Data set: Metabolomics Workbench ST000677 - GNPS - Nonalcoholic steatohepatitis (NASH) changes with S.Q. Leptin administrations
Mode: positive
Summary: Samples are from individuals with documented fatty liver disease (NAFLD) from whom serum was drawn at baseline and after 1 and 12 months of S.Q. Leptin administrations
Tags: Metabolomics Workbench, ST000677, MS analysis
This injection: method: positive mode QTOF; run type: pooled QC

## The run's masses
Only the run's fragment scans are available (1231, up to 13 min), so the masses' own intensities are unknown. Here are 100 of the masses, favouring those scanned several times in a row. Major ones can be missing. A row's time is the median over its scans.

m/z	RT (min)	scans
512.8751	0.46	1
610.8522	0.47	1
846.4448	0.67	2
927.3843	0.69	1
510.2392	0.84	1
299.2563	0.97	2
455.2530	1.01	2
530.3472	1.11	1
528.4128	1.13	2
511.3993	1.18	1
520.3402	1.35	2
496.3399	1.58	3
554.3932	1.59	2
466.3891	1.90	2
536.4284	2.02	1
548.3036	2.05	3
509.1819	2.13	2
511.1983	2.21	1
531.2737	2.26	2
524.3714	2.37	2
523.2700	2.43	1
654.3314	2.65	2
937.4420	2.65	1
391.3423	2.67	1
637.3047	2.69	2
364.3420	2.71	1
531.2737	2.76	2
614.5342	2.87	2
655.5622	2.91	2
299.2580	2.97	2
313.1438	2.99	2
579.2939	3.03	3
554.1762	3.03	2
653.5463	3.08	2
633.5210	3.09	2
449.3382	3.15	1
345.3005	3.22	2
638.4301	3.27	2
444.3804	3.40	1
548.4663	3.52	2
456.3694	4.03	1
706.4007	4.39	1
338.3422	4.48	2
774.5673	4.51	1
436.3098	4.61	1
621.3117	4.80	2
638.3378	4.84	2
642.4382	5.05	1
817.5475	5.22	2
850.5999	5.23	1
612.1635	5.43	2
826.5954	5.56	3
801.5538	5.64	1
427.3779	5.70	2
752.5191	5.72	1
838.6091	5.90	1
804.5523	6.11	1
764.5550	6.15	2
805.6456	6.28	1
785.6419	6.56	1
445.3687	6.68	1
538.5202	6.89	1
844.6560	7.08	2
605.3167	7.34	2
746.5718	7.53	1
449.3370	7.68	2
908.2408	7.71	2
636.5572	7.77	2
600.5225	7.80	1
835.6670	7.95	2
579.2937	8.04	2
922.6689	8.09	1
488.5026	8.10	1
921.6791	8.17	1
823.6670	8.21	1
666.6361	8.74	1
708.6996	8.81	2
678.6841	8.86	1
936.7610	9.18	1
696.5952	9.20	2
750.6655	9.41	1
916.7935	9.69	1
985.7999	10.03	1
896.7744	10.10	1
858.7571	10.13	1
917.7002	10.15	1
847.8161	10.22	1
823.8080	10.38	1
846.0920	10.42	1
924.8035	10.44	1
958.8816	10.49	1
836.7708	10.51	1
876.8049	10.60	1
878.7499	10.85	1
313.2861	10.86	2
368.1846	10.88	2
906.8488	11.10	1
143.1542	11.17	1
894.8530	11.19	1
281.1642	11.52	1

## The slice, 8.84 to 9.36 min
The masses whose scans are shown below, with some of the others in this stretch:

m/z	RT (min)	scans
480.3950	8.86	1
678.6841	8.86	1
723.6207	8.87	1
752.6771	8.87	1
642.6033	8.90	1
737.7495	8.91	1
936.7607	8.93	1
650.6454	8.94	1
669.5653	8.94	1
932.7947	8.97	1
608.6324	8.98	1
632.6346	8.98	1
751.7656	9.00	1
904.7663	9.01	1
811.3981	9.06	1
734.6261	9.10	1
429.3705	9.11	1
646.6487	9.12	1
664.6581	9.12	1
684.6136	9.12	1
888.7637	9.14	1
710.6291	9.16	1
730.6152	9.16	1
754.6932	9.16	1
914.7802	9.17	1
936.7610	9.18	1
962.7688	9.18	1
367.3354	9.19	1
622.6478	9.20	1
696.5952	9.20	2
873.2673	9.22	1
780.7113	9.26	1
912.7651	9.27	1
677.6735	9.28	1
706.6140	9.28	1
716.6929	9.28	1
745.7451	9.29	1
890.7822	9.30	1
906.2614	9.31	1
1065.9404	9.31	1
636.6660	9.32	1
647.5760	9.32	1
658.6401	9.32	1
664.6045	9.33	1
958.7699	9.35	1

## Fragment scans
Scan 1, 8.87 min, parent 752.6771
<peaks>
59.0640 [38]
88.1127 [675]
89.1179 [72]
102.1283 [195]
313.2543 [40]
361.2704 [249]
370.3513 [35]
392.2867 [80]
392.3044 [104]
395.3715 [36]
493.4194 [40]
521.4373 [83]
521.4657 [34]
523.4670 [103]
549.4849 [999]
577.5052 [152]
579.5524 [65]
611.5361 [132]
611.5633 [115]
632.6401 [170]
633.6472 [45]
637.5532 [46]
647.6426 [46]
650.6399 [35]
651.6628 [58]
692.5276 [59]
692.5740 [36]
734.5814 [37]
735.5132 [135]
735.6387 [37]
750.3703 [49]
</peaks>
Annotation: Best ion formula, uncertain: C46H90NO6+. Class: Glycerolipids.
Fragment ions:
m/z 313.2543 C22H33O+
m/z 392.3044 C28H40O+•
m/z 549.4849 C35H65O4+
m/z 577.5052 C36H67NO4+•
m/z 611.5633 C38H75O5+
m/z 651.6628 C43H87O3+

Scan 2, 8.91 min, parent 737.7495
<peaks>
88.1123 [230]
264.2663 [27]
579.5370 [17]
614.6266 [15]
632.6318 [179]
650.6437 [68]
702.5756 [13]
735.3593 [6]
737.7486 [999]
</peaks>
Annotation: Low-mass fragments fit 88.1123 C5H14N+. Ranked ion formulas (unconfirmed): C47H97N2O3+ 0.38.

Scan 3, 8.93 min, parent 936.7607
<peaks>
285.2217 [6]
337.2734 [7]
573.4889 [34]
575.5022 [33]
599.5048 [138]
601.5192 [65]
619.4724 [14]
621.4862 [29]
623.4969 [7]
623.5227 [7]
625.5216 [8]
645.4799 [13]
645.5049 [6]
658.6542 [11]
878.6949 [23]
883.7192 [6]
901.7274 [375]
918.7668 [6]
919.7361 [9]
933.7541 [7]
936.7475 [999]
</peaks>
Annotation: Best ion formula, uncertain: C59H102NO7+.
Fragment ions:
m/z 573.4889 C37H65O4+
m/z 575.5022 C37H67O4+
m/z 599.5048 C39H67O4+
m/z 601.5192 C39H69O4+
m/z 621.4862 C41H65O4+
m/z 901.7274 C59H97O6+ loss of H2O + NH3

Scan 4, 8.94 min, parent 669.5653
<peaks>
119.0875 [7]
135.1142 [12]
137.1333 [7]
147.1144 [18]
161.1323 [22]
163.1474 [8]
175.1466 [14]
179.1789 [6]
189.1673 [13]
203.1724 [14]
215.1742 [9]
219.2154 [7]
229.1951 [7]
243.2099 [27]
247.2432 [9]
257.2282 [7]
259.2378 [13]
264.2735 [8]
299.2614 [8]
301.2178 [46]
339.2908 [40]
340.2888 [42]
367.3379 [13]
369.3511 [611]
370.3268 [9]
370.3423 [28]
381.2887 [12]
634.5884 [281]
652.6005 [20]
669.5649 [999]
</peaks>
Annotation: Best ion formula, uncertain: C47H73O2+.
Fragment ions:
m/z 243.2099 C18H27+
m/z 301.2178 C20H29O2+
m/z 369.3511 C27H45+
m/z 669.5649 precursor

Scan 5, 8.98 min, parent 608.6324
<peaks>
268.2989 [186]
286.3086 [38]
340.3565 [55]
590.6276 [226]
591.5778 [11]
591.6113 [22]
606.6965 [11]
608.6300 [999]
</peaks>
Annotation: Likely formula C40H81NO2 ([M+H]+, ion C40H82NO2+). Class: Fatty Acyls.
Fragment ions:
m/z 268.2989 C18H38N+
m/z 286.3086 C18H40NO+
m/z 340.3565 C22H46NO+
m/z 608.6300 precursor

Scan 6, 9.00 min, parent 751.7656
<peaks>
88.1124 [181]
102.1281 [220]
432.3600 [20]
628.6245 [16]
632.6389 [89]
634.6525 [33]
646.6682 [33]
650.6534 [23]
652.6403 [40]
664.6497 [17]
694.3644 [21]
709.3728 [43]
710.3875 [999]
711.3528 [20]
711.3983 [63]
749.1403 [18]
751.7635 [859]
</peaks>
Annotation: Low-mass fragments fit 102.1281 C6H16N+, 88.1124 C5H14N+.

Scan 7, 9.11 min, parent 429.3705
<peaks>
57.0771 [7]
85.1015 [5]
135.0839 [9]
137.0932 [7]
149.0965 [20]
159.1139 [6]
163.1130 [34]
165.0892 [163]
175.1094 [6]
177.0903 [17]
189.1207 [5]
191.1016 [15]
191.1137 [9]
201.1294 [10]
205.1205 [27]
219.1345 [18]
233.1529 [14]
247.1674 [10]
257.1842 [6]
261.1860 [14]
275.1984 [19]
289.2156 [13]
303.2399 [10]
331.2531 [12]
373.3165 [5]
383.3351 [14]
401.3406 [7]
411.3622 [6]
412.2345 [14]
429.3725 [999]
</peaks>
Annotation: Low-mass fragments fit 149.0965 C10H13O+. Ranked ion formulas (unconfirmed): C27H50NaO2+ 0.08.

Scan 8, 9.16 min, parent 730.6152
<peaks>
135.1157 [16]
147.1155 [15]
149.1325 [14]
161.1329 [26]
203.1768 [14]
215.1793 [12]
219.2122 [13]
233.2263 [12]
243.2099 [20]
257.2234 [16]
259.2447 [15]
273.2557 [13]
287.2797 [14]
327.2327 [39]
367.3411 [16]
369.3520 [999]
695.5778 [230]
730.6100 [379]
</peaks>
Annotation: Likely the lipid CE 22:6;O (C49H76O3, [M+NH4]+).
Fragment ions:
m/z 369.3520 C27H45+
m/z 695.5778 C49H75O2+ loss of H2O + NH3
m/z 730.6100 precursor

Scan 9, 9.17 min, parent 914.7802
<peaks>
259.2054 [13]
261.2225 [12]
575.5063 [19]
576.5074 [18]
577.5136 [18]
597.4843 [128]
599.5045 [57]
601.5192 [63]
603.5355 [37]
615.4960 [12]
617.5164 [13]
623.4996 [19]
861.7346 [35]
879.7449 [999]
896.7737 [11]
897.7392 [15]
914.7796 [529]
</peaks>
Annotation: Likely formula C57H100O7 ([M+NH4]+, ion C57H104NO7+). Class: Glycerolipids.
Fragment ions:
m/z 597.4843 C39H65O4+
m/z 599.5045 C39H67O4+
m/z 601.5192 C39H69O4+
m/z 879.7449 C57H99O6+ loss of H2O + NH3
m/z 914.7796 precursor

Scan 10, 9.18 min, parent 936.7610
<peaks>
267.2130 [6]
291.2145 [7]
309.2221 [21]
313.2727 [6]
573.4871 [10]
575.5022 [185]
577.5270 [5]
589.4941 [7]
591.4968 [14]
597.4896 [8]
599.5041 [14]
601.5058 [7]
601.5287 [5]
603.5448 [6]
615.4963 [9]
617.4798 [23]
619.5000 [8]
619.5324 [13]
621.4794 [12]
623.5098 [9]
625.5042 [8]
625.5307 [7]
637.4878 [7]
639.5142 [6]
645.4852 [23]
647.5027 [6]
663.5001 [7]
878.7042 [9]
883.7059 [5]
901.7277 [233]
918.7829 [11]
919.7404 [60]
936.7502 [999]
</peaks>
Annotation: Best ion formula, uncertain: C59H102NO7+.
Fragment ions:
m/z 309.2221 C22H29O+
m/z 573.4871 C37H65O4+
m/z 575.5022 C37H67O4+
m/z 591.4968 C37H67O5+
m/z 599.5041 C39H67O4+
m/z 901.7277 C59H97O6+ loss of H2O + NH3
m/z 919.7404 C59H99O7+ loss of NH3

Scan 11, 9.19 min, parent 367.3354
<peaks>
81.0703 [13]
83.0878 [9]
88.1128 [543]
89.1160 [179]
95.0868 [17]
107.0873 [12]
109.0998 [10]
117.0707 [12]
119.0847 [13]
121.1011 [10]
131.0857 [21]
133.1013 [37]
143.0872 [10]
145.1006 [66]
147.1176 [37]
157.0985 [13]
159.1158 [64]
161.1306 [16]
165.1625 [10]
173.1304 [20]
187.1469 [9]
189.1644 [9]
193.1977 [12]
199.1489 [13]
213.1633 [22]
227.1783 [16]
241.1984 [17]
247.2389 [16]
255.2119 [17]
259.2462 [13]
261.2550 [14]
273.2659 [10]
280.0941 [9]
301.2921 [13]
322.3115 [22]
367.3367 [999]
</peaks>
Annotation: Low-mass fragments fit 147.1176 C11H15+, 145.1006 C11H13+, 133.1013 C10H13+, 88.1128 C5H14N+.

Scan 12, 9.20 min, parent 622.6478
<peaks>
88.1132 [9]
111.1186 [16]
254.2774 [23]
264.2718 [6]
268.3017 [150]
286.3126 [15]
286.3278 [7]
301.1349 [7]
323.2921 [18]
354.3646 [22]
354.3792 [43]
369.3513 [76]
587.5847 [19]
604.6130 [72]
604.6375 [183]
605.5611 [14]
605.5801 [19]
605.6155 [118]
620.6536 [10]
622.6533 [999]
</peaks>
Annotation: Likely formula C41H83NO2 ([M+H]+, ion C41H84NO2+).

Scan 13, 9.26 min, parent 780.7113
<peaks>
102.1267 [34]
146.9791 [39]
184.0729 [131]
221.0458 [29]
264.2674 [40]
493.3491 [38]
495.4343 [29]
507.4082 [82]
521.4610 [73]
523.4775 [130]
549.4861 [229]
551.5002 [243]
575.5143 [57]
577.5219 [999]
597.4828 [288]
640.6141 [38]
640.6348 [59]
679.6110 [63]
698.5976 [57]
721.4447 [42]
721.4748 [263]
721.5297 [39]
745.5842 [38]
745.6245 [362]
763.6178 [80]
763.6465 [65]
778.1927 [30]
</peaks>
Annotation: Best ion formula, uncertain: C48H94NO6+.
Fragment ions:
m/z 264.2674 C18H34N+
m/z 549.4861 C35H65O4+
m/z 551.5002 C35H67O4+
m/z 577.5219 C37H69O4+

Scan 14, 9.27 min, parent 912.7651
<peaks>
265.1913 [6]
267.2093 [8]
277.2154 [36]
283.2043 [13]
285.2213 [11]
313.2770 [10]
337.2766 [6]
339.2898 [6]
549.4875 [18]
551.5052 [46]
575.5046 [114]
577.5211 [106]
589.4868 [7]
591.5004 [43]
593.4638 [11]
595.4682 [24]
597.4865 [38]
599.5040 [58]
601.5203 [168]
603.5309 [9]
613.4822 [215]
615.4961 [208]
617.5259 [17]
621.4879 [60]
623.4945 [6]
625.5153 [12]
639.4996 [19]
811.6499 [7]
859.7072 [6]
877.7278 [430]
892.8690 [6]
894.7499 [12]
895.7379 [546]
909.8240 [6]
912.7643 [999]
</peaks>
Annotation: Best ion formula, uncertain: C57H102NO7+.
Fragment ions:
m/z 277.2154 C18H29O2+
m/z 575.5046 C37H67O4+
m/z 595.4682 C39H63O4+
m/z 597.4865 C39H65O4+
m/z 599.5040 C39H67O4+
m/z 601.5203 C39H69O4+
m/z 613.4822 C39H65O5+
m/z 615.4961 C39H67O5+
m/z 877.7278 C57H97O6+ loss of H2O + NH3
m/z 895.7379 C57H99O7+ loss of NH3
m/z 912.7643 precursor

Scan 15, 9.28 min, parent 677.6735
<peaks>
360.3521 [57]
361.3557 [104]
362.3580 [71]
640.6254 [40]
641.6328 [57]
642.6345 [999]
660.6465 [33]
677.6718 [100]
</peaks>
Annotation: Reads as inorganic or metal-containing ion.

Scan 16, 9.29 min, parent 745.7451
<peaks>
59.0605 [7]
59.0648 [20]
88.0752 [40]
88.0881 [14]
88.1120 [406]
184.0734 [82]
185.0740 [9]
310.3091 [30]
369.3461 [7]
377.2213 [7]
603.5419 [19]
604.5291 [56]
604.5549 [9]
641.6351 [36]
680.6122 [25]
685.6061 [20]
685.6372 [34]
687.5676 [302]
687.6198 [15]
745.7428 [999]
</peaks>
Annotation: Low-mass fragments fit 88.1120 C5H14N+, 88.0752 C4H10NO+.

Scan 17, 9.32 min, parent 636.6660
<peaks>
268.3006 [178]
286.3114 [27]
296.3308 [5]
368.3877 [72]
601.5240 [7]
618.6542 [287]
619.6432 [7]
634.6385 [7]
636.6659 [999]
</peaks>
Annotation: Tentatively N-[(2S,3R)-3-hydroxyoctadecan-2-yl]tetracosanamide, CCCCCCCCCCCCCCCCCCCCCCCC(=O)NC(C)C(O)CCCCCCCCCCCCCCC or a related isomer (C42H85NO2, [M+H]+).
Fragment ions:
m/z 268.3006 C18H38N+
m/z 286.3114 C18H40NO+
m/z 368.3877 C24H50NO+
m/z 618.6542 C42H84NO+ loss of H2O
m/z 636.6659 precursor

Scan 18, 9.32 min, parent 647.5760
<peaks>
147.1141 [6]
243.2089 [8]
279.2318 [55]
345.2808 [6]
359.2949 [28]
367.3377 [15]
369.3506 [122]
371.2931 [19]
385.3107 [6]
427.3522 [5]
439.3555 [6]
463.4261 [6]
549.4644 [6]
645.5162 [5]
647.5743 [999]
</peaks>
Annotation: A weak lead: CE 18:3, C45H74O2, [M+H]+.
Fragment ions:
m/z 243.2089 C18H27+
m/z 279.2318 C18H31O2+
m/z 345.2808 C23H37O2+
m/z 359.2949 C24H39O2+
m/z 367.3377 C27H43+
m/z 369.3506 C27H45+
m/z 371.2931 C25H39O2+
m/z 385.3107 C26H41O2+
m/z 439.3555 C30H47O2+
m/z 463.4261 C34H55+
m/z 549.4644 C38H61O2+ loss of C7H14
m/z 647.5743 precursor

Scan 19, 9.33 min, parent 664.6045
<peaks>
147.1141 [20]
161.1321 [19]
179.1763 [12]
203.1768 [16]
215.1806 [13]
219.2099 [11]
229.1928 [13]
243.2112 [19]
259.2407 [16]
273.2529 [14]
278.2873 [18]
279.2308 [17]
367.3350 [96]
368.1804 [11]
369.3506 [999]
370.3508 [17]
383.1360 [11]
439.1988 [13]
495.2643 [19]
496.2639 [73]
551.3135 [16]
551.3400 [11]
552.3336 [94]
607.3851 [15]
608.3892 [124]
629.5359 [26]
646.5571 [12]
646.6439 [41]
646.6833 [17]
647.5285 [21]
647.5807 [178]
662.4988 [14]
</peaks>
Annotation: Elutes with scan 18, and the two masses fit one molecule, C45H74O2, as [M+H]+ there and [M+NH4]+ here. cholesteryl ester; CE 18:3; C45H74O2; [M+NH4]+.
Fragment ions:
m/z 367.3350 C27H43+
m/z 369.3506 C27H45+

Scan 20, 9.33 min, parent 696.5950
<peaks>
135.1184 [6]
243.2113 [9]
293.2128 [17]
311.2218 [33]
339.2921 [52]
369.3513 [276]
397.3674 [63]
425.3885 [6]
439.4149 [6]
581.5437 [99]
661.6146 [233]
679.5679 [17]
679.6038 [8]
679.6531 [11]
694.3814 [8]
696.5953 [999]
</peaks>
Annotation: Likely formula C45H74O4 ([M+NH4]+, ion C45H78NO4+). Class: Steroids and steroid derivatives.
Fragment ions:
m/z 311.2218 C18H31O4+
m/z 339.2921 C24H37N+•
m/z 369.3513 C27H45+
m/z 397.3674 C25H49O3+
m/z 679.5679 C45H75O4+ loss of NH3
m/z 696.5953 precursor

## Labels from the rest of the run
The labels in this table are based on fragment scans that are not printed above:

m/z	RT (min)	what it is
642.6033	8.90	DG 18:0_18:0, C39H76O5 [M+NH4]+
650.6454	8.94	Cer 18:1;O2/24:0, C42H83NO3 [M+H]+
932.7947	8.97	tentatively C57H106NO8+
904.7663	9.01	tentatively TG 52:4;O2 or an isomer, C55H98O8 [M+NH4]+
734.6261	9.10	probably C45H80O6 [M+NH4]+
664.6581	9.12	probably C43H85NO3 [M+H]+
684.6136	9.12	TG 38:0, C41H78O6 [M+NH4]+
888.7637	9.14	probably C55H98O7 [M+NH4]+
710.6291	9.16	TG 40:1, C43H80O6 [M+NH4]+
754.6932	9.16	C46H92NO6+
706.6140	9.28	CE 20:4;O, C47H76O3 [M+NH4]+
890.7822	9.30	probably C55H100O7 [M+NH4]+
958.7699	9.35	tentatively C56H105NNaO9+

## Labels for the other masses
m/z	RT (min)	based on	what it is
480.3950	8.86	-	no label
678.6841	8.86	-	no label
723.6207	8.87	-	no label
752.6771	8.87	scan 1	tentatively C46H90NO6+
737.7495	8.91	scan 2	no label
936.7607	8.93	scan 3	tentatively C59H102NO7+
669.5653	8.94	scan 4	tentatively C47H73O2+
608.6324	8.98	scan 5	probably C40H81NO2 [M+H]+
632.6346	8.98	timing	probably [M+H-H2O]+ of the molecule that gives 650.6454 (Cer 18:1;O2/24:0)
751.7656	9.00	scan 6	no label
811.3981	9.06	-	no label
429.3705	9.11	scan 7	no label
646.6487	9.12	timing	probably [M+H-H2O]+ of the molecule that gives 664.6581 (C43H85NO3)
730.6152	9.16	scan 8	likely CE 22:6;O, C49H76O3 [M+NH4]+
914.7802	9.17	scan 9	probably C57H100O7 [M+NH4]+
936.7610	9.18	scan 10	tentatively C59H102NO7+
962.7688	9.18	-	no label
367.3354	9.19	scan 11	no label
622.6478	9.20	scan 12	probably C41H83NO2 [M+H]+
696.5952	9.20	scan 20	probably C45H74O4 [M+NH4]+
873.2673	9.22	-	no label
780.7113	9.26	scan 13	tentatively C48H94NO6+
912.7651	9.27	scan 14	tentatively C57H102NO7+
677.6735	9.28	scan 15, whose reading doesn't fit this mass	no label
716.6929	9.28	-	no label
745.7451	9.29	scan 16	no label
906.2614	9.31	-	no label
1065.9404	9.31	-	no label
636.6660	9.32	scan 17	tentatively N-[(2S,3R)-3-hydroxyoctadecan-2-yl]tetracosanamide or an isomer, C42H85NO2 [M+H]+
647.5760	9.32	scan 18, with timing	probably [M+H]+ of the molecule that gives 664.6045 (CE 18:3)
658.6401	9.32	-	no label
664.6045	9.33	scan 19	CE 18:3, C45H74O2 [M+NH4]+

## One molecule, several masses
- At 8.94 min, 2 masses probably come from one molecule, Cer 18:1;O2/24:0 (C42H83NO3): 650.6454 [M+H]+ and 632.6346 [M+H-H2O]+.
- At 9.12 min, 2 masses probably come from one molecule, C43H85NO3: 664.6581 [M+H]+ and 646.6487 [M+H-H2O]+.
- At 9.33 min, 2 masses probably come from one molecule, CE 18:3 (C45H74O2): 664.6045 [M+NH4]+ and 647.5760 [M+H]+.